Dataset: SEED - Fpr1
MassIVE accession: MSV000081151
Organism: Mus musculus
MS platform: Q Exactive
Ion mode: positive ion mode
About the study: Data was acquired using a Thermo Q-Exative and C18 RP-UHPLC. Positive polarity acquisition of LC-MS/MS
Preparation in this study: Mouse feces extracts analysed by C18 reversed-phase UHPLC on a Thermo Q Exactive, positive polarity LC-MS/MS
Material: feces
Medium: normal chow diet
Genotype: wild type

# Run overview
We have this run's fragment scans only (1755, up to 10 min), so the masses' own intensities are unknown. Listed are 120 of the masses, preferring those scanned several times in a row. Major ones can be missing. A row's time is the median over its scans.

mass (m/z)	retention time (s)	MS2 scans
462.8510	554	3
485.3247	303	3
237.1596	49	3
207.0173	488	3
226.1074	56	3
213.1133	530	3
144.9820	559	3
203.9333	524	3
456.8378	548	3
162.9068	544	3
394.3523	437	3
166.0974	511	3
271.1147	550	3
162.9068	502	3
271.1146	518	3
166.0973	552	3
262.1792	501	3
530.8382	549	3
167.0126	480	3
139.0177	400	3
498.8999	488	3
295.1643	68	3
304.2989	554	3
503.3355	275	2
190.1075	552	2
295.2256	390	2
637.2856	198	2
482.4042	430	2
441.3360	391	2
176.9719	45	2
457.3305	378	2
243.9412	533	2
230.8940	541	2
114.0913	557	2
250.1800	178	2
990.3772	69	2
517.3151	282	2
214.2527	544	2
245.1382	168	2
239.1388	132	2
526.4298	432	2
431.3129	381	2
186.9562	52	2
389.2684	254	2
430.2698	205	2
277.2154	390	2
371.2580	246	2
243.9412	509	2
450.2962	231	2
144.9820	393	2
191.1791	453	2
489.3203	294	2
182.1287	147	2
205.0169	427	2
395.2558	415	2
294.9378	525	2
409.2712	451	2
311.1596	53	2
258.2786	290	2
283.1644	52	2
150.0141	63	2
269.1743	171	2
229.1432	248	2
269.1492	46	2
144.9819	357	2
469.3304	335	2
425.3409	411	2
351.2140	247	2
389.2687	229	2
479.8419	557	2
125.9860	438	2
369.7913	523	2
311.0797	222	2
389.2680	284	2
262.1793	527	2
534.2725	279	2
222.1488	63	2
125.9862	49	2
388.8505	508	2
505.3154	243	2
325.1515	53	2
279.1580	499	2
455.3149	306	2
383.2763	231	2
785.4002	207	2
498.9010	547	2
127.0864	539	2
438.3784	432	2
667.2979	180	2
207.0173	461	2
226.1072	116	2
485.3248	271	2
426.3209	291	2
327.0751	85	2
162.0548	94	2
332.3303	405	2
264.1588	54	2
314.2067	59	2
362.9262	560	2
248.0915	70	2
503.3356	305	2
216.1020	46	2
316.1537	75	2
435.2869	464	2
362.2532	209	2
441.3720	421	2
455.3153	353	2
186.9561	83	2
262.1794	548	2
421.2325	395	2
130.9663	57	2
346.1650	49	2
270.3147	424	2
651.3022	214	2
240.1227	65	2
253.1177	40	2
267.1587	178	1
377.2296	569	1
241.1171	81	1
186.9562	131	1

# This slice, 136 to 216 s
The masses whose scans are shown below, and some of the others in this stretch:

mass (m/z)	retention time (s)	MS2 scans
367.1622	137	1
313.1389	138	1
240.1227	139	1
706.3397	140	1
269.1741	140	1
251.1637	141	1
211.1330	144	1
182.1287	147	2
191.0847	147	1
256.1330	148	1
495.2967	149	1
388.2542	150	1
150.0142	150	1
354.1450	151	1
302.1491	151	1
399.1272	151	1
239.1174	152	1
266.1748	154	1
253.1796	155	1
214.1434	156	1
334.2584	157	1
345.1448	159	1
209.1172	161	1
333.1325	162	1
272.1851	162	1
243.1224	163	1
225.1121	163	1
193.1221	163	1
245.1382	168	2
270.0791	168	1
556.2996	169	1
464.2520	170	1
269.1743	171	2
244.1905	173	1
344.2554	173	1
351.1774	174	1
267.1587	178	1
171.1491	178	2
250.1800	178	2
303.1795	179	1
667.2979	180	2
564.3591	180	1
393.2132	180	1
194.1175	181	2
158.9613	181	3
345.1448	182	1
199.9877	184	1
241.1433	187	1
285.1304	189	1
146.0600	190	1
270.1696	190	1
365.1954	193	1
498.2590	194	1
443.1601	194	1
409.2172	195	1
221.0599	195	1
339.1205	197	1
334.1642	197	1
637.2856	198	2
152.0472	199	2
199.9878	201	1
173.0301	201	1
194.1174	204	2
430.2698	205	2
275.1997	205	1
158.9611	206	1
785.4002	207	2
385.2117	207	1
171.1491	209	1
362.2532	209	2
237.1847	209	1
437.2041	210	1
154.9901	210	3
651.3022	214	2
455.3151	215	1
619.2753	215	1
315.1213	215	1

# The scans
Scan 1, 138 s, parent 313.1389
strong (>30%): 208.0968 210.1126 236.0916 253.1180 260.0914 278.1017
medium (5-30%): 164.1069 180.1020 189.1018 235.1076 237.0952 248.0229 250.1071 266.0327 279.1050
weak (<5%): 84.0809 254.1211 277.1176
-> The ion is C14H21N2O6+. Likely class: Carboxylic acids and derivatives.
Annotated peaks:
  164.1069 C10H14NO+ loss of C4H7NO5
  180.1020 C10H14NO2+ loss of C4H7NO4
  189.1018 C11H13N2O+ loss of C3H8O5
  208.0968 C11H14NO3+ loss of C3H7NO3
  210.1126 C11H16NO3+ loss of C3H5NO3
  235.1076 C12H15N2O3+ loss of C2H6O3
  236.0916 C12H14NO4+ loss of C2H7NO2
  250.1071 C13H16NO4+ loss of CH5NO2
  253.1180 C12H17N2O4+ loss of C2H4O2
  260.0914 C14H14NO4+ loss of 2 H2O + NH3
  277.1176 C14H17N2O4+ loss of 2 H2O
  278.1017 C14H16NO5+ loss of H2O + NH3

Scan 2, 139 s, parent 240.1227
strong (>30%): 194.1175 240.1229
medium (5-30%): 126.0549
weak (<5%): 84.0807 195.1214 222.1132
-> C12H18NO4+; most likely C12H17NO4 as [M+H]+. No structure assigned. Likely class: Carboxylic acids and derivatives.
Annotated peaks:
  84.0807 C5H10N+ loss of C7H8O4
  126.0549 C6H8NO2+ loss of C6H10O2
  194.1175 C11H16NO2+ loss of CH2O2
  222.1132 C12H16NO3+ loss of H2O
  240.1229 precursor

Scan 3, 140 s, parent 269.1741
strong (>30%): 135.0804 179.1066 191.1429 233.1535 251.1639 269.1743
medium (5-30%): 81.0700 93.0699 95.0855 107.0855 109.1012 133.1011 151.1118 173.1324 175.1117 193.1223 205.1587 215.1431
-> C15H25O4+; most likely C15H24O4 as [M+H]+. No structure assigned.
Annotated peaks:
  81.0700 C6H9+ loss of C9H16O4
  93.0699 C7H9+ loss of C8H16O4
  95.0855 C7H11+ loss of C8H14O4
  107.0855 C8H11+ loss of C7H14O4
  109.1012 C8H13+ loss of C7H12O4
  133.1011 C10H13+ loss of C5H12O4
  135.0804 C9H11O+ loss of C6H14O3
  151.1118 C10H15O+ loss of C5H10O3
  173.1324 C13H17+
  175.1117 C12H15O+
  179.1066 C11H15O2+ loss of C4H10O2
  191.1429 C13H19O+ loss of C2H6O3
  193.1223 C12H17O2+ loss of C3H8O2
  205.1587 C14H21O+ loss of CH2O2 + H2O
  215.1431 C15H19O+ loss of 3 H2O
  233.1535 C15H21O2+ loss of 2 H2O
  251.1639 C15H23O3+ loss of H2O
  269.1743 precursor
Candidates for C15H24O4 [M+H]+, with the chance of each:
  Deoxydihydro-artemisinin, CC1CCC2C(C)C(O)OC3OC4(C)CCC1C32O4 (0.10)
  CC1CCC2C(C)COC3OC4(C)CCC1C32OO4 (0.03)
  something else (0.87)

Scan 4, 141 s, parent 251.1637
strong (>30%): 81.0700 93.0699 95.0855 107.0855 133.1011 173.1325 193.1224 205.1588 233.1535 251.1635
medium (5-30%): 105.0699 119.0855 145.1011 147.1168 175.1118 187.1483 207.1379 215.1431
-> Appears at about the same time as scan 3, and together they fit one molecule, C15H24O4, as [M+H]+ there and [M+H-H2O]+ here. The ion is then C15H23O3+.
Annotated peaks:
  81.0700 C6H9+ loss of C9H14O3
  93.0699 C7H9+ loss of C8H14O3
  95.0855 C7H11+ loss of C8H12O3
  105.0699 C8H9+ loss of C7H14O3
  107.0855 C8H11+ loss of C7H12O3
  119.0855 C9H11+ loss of C6H12O3
  133.1011 C10H13+ loss of C5H10O3
  145.1011 C11H13+ loss of C4H10O3
  147.1168 C11H15+ loss of C4H8O3
  173.1325 C13H17+ loss of C2H6O3
  175.1118 C12H15O+ loss of C3H8O2
  187.1483 C14H19+ loss of CH2O2 + H2O
  193.1224 C12H17O2+ loss of C3H6O
  205.1588 C14H21O+ loss of CH2O2
  207.1379 C13H19O2+ loss of C2H4O
  215.1431 C15H19O+ loss of 2 H2O
  233.1535 C15H21O2+ loss of H2O
  251.1635 precursor

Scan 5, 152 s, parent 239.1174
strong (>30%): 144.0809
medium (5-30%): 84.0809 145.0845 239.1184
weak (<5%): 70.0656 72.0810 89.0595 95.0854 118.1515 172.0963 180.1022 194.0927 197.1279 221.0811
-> Ion formula probably C15H15N2O+.
Annotated peaks:
  84.0809 C5H10N+ loss of C10H5NO
  144.0809 C10H10N+ loss of C5H5NO
  239.1184 precursor
Candidates for C15H14N2O [M+H]+, with the chance of each:
  O=c1ccccn1CCc1c[nH]c2ccccc12 (in silico) (0.11)
  1-[2-(1H-indol-3-yl)ethyl]pyrrole-2-carbaldehyde, O=Cc1cccn1CCc1c[nH]c2ccccc12 (0.05)
  something else (0.84)

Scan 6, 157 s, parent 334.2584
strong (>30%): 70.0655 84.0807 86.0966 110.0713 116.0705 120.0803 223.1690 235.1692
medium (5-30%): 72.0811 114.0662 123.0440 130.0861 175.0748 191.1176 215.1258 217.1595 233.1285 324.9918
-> Ion formula probably C17H36NO5+.
Annotated peaks:
  70.0655 C4H8N+
  72.0811 C4H10N+
  84.0807 C5H10N+
  86.0966 C5H12N+
  116.0705 C5H10NO2+
  120.0803 C8H10N+
  123.0440 C7H7O2+
  130.0861 C6H12NO2+
  217.1595 C15H21O+
  223.1690 C14H23O2+
  235.1692 C15H23O2+

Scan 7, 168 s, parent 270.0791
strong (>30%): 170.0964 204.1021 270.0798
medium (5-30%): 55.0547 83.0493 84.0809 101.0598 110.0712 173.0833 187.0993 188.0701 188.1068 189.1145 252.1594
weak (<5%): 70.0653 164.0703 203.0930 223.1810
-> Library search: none. Candidate ion formulas, none certain: C12H16NO4S+ 0.73. The first would be C12H15NO4S as [M+H]+. If C12H16NO4S+: assigned product ions: 204.1021 C12H14NO2+, 188.1068 C12H14NO+, 188.0701 C11H10NO2+, 170.0964 C12H12N+, 101.0598 C5H9O2+, 84.0809 C5H10N+, 83.0493 C5H7O+, 55.0547 C4H7+.

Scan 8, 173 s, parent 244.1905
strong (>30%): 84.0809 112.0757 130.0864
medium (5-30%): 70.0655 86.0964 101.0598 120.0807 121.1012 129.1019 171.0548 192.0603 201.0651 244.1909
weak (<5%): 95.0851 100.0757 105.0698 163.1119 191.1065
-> C13H26NO3+; most likely C13H25NO3 as [M+H]+. No structure assigned.
Annotated peaks:
  70.0655 C4H8N+ loss of C9H18O3
  84.0809 C5H10N+ loss of C8H16O3
  86.0964 C5H12N+ loss of C8H14O3
  100.0757 C5H10NO+ loss of C8H16O2
  101.0598 C5H9O2+ loss of C8H17NO
  112.0757 C6H10NO+ loss of C7H16O2
  120.0807 C8H10N+
  121.1012 C9H13+
  130.0864 C6H12NO2+ loss of C7H14O
  244.1909 precursor

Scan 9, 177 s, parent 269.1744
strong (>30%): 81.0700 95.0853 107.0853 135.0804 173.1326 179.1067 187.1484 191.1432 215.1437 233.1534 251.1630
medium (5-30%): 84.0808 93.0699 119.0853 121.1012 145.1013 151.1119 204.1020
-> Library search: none. No formula scored well. Losses from the precursor: H2O to 251.1630, 2 H2O to 233.1534, 3 H2O to 215.1437. Low-mass fragments fit 151.1119 C10H15O+, 135.0804 C9H11O+, 121.1012 C9H13+, 119.0853 C9H11+, 107.0853 C8H11+, 95.0853 C7H11+, 93.0699 C7H9+, 84.0808 C5H10N+, 81.0700 C6H9+.

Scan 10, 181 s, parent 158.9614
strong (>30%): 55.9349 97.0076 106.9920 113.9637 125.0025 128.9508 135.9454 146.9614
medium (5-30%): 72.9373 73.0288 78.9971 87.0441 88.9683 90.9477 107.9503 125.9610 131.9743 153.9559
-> Reads as salt cluster ion.

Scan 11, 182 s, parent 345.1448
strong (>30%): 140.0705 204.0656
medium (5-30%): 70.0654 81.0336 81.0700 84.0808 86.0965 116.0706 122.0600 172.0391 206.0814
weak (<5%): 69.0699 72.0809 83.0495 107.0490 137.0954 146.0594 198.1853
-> Ion formula probably C18H21N2O5+. Another ion of the same compound would help confirm this.
Annotated peaks:
  69.0699 C5H9+
  70.0654 C4H8N+
  81.0336 C5H5O+
  81.0700 C6H9+
  84.0808 C5H10N+
  86.0965 C5H12N+
  116.0706 C5H10NO2+
  122.0600 C7H8NO+
  140.0705 C7H10NO2+
  172.0391 C10H6NO2+ loss of C8H15NO3
  204.0656 C11H10NO3+ loss of C7H11NO2
  206.0814 C11H12NO3+ loss of C7H9NO2

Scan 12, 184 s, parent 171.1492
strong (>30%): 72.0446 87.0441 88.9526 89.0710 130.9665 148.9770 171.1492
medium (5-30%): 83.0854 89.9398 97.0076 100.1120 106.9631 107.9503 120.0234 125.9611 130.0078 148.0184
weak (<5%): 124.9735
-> C9H19N2O+; most likely C9H18N2O as [M+H]+. No structure assigned. Some main peaks are unassigned, so the spectrum may be mixed.

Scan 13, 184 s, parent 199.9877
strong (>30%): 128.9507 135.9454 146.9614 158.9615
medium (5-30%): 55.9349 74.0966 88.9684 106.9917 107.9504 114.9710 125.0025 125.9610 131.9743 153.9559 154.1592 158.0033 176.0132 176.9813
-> Reads as inorganic or metal-containing ion.

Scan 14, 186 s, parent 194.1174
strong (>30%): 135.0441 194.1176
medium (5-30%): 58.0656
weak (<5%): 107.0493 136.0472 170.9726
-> [M]+ of C11H16NO2; best candidate, uncertain: (4-carboxyphenyl)methyl-trimethylazanium, C[N+](C)(C)Cc1ccc(C(=O)O)cc1.
Annotated peaks:
  58.0656 C3H8N+ loss of C8H8O2
  107.0493 C7H7O+ loss of C4H9NO
  135.0441 C8H7O2+ loss of C3H9N
  194.1176 precursor
Candidates for C11H16NO2 [M]+, with the chance of each:
  (4-carboxyphenyl)methyl-trimethylazanium, C[N+](C)(C)Cc1ccc(C(=O)O)cc1 (0.58)
  (3-carboxyphenyl)methyl-trimethylazanium, C[N+](C)(C)Cc1cccc(C(=O)O)c1 (0.06)
  something else (0.36)

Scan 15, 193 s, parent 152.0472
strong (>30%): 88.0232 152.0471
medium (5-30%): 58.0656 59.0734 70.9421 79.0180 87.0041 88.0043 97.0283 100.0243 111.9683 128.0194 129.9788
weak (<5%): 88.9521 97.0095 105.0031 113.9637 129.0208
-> Ion formula probably C6H11KNO+. Another ion of the same compound would help confirm this.

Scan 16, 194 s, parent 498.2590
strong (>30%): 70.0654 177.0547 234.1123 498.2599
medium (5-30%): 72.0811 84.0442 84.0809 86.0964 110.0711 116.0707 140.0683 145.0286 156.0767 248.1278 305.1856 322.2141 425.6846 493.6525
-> C27H36N3O6+; most likely C27H35N3O6 as [M+H]+. No structure assigned.
Annotated peaks:
  70.0654 C4H8N+
  72.0811 C4H10N+
  84.0442 C4H6NO+
  84.0809 C5H10N+
  86.0964 C5H12N+
  110.0711 C5H8N3+
  116.0707 C5H10NO2+
  145.0286 C9H5O2+
  156.0767 C6H10N3O2+
  177.0547 C10H9O3+
  234.1123 C13H16NO3+
  248.1278 C14H18NO3+
  305.1856 C17H25N2O3+ loss of C10H11NO3
  498.2599 precursor
Candidates for C27H35N3O6 [M+H]+, with the chance of each:
  Di-feruloyl-spermidine, COc1cc(C=CC(=O)NCCCCNCCCNC(=O)C=Cc2ccc(O)c(OC)c2)ccc1O (0.12)
  COc1cc(C=CC(=O)NCCCN(CCCCN)C(=O)C=Cc2ccc(O)c(OC)c2)ccc1O (0.05)
  COc1cc(C=CC(=O)NCCCCN(CCCN)C(=O)C=Cc2ccc(O)c(OC)c2)ccc1O (0.04)
  something else (0.79)

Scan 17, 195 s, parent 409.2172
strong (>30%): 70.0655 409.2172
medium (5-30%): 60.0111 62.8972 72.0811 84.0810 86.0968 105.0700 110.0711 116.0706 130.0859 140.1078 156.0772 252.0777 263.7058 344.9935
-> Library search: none. No formula scored well. Low-mass fragments fit 140.1078 C8H14NO+, 116.0706 C5H10NO2+, 110.0711 C5H8N3+, 105.0700 C8H9+, 86.0968 C5H12N+, 84.0810 C5H10N+, 72.0811 C4H10N+, 70.0655 C4H8N+.

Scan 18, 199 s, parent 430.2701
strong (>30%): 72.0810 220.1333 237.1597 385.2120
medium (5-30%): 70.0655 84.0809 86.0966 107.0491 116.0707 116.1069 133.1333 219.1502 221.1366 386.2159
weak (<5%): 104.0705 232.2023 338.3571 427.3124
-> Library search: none. Candidate ion formulas, none certain: C24H36N3O4+ 0.27. Losses from the precursor: C2H7N to 385.2120. Low-mass fragments fit 133.1333 C6H17N2O+, 116.0707 C5H10NO2+, 86.0966 C5H12N+, 84.0809 C5H10N+, 72.0810 C4H10N+, 70.0655 C4H8N+.

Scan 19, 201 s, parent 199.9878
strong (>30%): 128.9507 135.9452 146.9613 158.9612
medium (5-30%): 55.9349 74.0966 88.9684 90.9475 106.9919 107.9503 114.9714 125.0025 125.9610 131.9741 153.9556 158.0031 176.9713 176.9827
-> Reads as inorganic or metal-containing ion.

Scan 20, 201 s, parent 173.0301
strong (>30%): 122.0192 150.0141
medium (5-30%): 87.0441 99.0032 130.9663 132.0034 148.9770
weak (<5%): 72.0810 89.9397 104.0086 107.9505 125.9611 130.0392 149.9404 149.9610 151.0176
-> Reads as inorganic or metal-containing ion. A better scan would help confirm this.

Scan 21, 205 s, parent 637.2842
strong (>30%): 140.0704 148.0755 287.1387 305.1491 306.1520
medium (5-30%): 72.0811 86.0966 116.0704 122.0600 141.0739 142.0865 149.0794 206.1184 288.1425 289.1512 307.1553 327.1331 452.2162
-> Ion formula probably C33H41N4O9+. A better scan would help confirm this.
Annotated peaks:
  72.0811 C4H10N+
  86.0966 C5H12N+
  116.0704 C5H10NO2+
  122.0600 C7H8NO+
  140.0704 C7H10NO2+
  142.0865 C7H12NO2+
  148.0755 C9H10NO+
  206.1184 C12H16NO2+
  287.1387 C16H19N2O3+
  289.1512 C11H21N4O5+
  305.1491 C16H21N2O4+
  327.1331 C18H19N2O4+
  452.2162 C25H30N3O5+ loss of C8H11NO4

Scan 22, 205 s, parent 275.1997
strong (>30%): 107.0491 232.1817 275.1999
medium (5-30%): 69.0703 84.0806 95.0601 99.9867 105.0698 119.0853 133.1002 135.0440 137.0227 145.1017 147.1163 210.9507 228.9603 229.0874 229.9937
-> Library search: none. No formula scored well. Low-mass fragments fit 147.1163 C11H15+, 145.1017 C11H13+, 119.0853 C9H11+, 105.0698 C8H9+, 84.0806 C5H10N+, 69.0703 C5H9+.

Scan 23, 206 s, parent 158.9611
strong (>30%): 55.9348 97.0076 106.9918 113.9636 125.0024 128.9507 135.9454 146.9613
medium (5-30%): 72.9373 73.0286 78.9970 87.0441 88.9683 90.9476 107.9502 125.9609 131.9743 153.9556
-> Reads as inorganic or metal-containing ion.

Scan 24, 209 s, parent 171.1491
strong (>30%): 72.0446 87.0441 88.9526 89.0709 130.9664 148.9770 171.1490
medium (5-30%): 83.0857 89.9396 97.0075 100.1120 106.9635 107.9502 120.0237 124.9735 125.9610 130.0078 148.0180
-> C9H19N2O+; most likely C9H18N2O as [M+H]+. No structure assigned. Some main peaks are unassigned, so the spectrum may be mixed.

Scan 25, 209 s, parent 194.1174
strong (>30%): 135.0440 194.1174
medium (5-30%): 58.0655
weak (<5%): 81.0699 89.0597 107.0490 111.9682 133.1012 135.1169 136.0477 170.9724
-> [M]+ of C11H16NO2; best candidate, uncertain: (4-carboxyphenyl)methyl-trimethylazanium, C[N+](C)(C)Cc1ccc(C(=O)O)cc1.
Annotated peaks:
  58.0655 C3H8N+ loss of C8H8O2
  107.0490 C7H7O+ loss of C4H9NO
  135.0440 C8H7O2+ loss of C3H9N
  194.1174 precursor
Candidates for C11H16NO2 [M]+, with the chance of each:
  (4-carboxyphenyl)methyl-trimethylazanium, C[N+](C)(C)Cc1ccc(C(=O)O)cc1 (0.57)
  (3-carboxyphenyl)methyl-trimethylazanium, C[N+](C)(C)Cc1cccc(C(=O)O)c1 (0.06)
  something else (0.37)

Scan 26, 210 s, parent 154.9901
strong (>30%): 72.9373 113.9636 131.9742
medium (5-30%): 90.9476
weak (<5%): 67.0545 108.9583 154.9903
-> Reads as inorganic or metal-containing ion.

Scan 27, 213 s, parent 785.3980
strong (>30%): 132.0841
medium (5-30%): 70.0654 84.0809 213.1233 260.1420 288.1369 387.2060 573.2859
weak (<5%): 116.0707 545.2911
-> C38H57N8O8S+; most likely C38H56N8O8S as [M+H]+. No structure assigned.
Annotated peaks:
  70.0654 C4H8N+
  84.0809 C5H10N+
  132.0841 C6H14NS+
Candidates for C38H56N8O8S [M+H]+, with the chance of each:
  CSCCC(C(=O)NC(CCC(N)=O)C(=O)NC(C(=O)NC(Cc1c[nH]c2ccccc12)C(=O)N1CCCC1C(=O)N1CCCC1C(=O)O)C(C)C)N(C)C (in silico) (0.10)
  something else (0.90)

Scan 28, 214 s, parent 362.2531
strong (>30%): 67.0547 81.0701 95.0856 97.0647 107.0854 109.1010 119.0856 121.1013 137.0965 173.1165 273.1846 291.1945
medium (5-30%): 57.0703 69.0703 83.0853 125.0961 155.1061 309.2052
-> Tentatively delta14-9-PhytoF, CCC(O)C=CC(O)C1CC(O)C(CCCCCCCC(=O)O)O1 or a related isomer (C18H32O6, [M+NH4]+).
Annotated peaks:
  57.0703 C4H9+
  67.0547 C5H7+
  69.0703 C5H9+
  81.0701 C6H9+
  83.0853 C6H11+
  95.0856 C7H11+
  97.0647 C6H9O+
  107.0854 C8H11+
  109.1010 C8H13+
  119.0856 C9H11+
  121.1013 C9H13+
  125.0961 C8H13O+
  137.0965 C9H13O+
  155.1061 C9H15O2+
  173.1165 C9H17O3+ loss of C9H19NO3
  273.1846 C18H25O2+
  291.1945 C18H27O3+
  309.2052 C18H29O4+ loss of 2 H2O + NH3
Candidates for C18H32O6 [M+NH4]+, with the chance of each:
  delta14-9-PhytoF, CCC(O)C=CC(O)C1CC(O)C(CCCCCCCC(=O)O)O1 (0.06)
  FA 18:2+4O, CCC(O)C1CC(O)C(C=CC(O)CCCCCCCC(=O)O)O1 (0.05)
  delta10-13-PhytoF, CCC1OC(C(O)C=CC(O)CCCCCCCC(=O)O)CC1O (0.03)
  something else (0.86)

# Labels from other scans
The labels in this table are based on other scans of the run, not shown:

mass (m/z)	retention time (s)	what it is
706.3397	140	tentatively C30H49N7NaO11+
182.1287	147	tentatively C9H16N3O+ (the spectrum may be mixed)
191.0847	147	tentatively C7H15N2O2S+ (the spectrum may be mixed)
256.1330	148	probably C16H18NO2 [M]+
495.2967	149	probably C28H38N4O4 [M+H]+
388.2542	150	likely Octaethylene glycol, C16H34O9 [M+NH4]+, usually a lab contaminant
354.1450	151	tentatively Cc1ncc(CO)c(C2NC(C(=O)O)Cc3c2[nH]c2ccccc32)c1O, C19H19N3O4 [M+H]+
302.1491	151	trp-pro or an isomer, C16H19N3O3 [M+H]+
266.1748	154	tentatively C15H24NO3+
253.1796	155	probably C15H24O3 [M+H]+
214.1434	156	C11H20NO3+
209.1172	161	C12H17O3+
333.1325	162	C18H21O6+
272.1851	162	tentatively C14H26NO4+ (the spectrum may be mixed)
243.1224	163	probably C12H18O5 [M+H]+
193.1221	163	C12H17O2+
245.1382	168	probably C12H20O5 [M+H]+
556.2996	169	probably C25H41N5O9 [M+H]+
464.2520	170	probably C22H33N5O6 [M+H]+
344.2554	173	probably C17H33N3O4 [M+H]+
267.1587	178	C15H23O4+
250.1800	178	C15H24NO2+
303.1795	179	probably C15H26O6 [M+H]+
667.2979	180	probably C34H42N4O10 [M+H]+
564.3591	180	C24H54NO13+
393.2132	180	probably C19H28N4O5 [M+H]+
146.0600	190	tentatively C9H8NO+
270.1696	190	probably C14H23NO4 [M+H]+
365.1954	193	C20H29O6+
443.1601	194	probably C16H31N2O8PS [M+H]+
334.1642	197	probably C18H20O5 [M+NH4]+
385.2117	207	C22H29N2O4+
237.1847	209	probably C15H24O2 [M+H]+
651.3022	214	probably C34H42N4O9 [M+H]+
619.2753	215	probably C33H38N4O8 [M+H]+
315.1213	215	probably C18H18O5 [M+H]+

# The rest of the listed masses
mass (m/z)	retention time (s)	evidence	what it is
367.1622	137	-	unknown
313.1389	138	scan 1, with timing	C14H21N2O6+, though it may just be [M+2Na-H]+ of the molecule that gives 269.1741 (C15H24O4)
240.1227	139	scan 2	probably C12H17NO4 [M+H]+
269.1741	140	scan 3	probably C15H24O4 [M+H]+
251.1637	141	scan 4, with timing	probably [M+H-H2O]+ of the molecule that gives 269.1741 (C15H24O4)
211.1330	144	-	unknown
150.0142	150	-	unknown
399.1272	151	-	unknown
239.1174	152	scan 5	tentatively C15H15N2O+
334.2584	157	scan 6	tentatively C17H36NO5+
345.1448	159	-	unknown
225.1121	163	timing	probably [M+H-H2O]+ of the molecule that gives 243.1224 (C12H18O5)
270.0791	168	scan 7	unknown
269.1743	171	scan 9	unknown
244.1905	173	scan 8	probably C13H25NO3 [M+H]+
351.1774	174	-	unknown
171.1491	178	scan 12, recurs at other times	probably C9H18N2O [M+H]+ (the spectrum may be mixed) (perhaps background, or a peak's tail)
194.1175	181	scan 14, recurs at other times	tentatively (4-carboxyphenyl)methyl-trimethylazanium, C11H16NO2 [M]+, usually a lab contaminant (perhaps background, or a peak's tail)
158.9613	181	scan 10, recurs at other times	probably a salt cluster ion (perhaps background, or a peak's tail)
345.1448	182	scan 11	tentatively C18H21N2O5+
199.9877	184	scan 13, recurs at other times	probably an inorganic or metal-containing ion (perhaps background, or a peak's tail)
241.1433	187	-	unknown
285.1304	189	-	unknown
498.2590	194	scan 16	probably C27H35N3O6 [M+H]+
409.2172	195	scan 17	unknown
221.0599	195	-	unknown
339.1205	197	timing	probably [M+Na]+ of the molecule that gives 334.1642 (C18H20O5)
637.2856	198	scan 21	tentatively C33H41N4O9+
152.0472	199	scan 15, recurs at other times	tentatively C6H11KNO+ (perhaps background, or a peak's tail)
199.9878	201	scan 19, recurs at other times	probably an inorganic or metal-containing ion (perhaps background, or a peak's tail)
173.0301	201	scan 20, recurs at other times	probably an inorganic or metal-containing ion (perhaps background, or a peak's tail)
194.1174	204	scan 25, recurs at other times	tentatively (4-carboxyphenyl)methyl-trimethylazanium, C11H16NO2 [M]+, usually a lab contaminant (perhaps background, or a peak's tail)
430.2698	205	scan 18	unknown
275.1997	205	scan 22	unknown
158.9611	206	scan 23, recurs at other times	probably an inorganic or metal-containing ion (perhaps background, or a peak's tail)
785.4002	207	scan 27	probably C38H56N8O8S [M+H]+
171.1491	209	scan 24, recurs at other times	probably C9H18N2O [M+H]+ (the spectrum may be mixed) (perhaps background, or a peak's tail)
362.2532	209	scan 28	tentatively delta14-9-PhytoF or an isomer, C18H32O6 [M+NH4]+
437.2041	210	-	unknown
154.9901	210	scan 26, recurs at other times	probably an inorganic or metal-containing ion (perhaps background, or a peak's tail)
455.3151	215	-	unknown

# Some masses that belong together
- At 140 s, 2 masses probably come from one molecule, C15H24O4: 269.1741 [M+H]+ and 251.1637 [M+H-H2O]+.
- At 163 s, 2 masses probably come from one molecule, C12H18O5: 243.1224 [M+H]+ and 225.1121 [M+H-H2O]+.
- At 197 s, 2 masses probably come from one molecule, C18H20O5: 334.1642 [M+NH4]+ and 339.1205 [M+Na]+.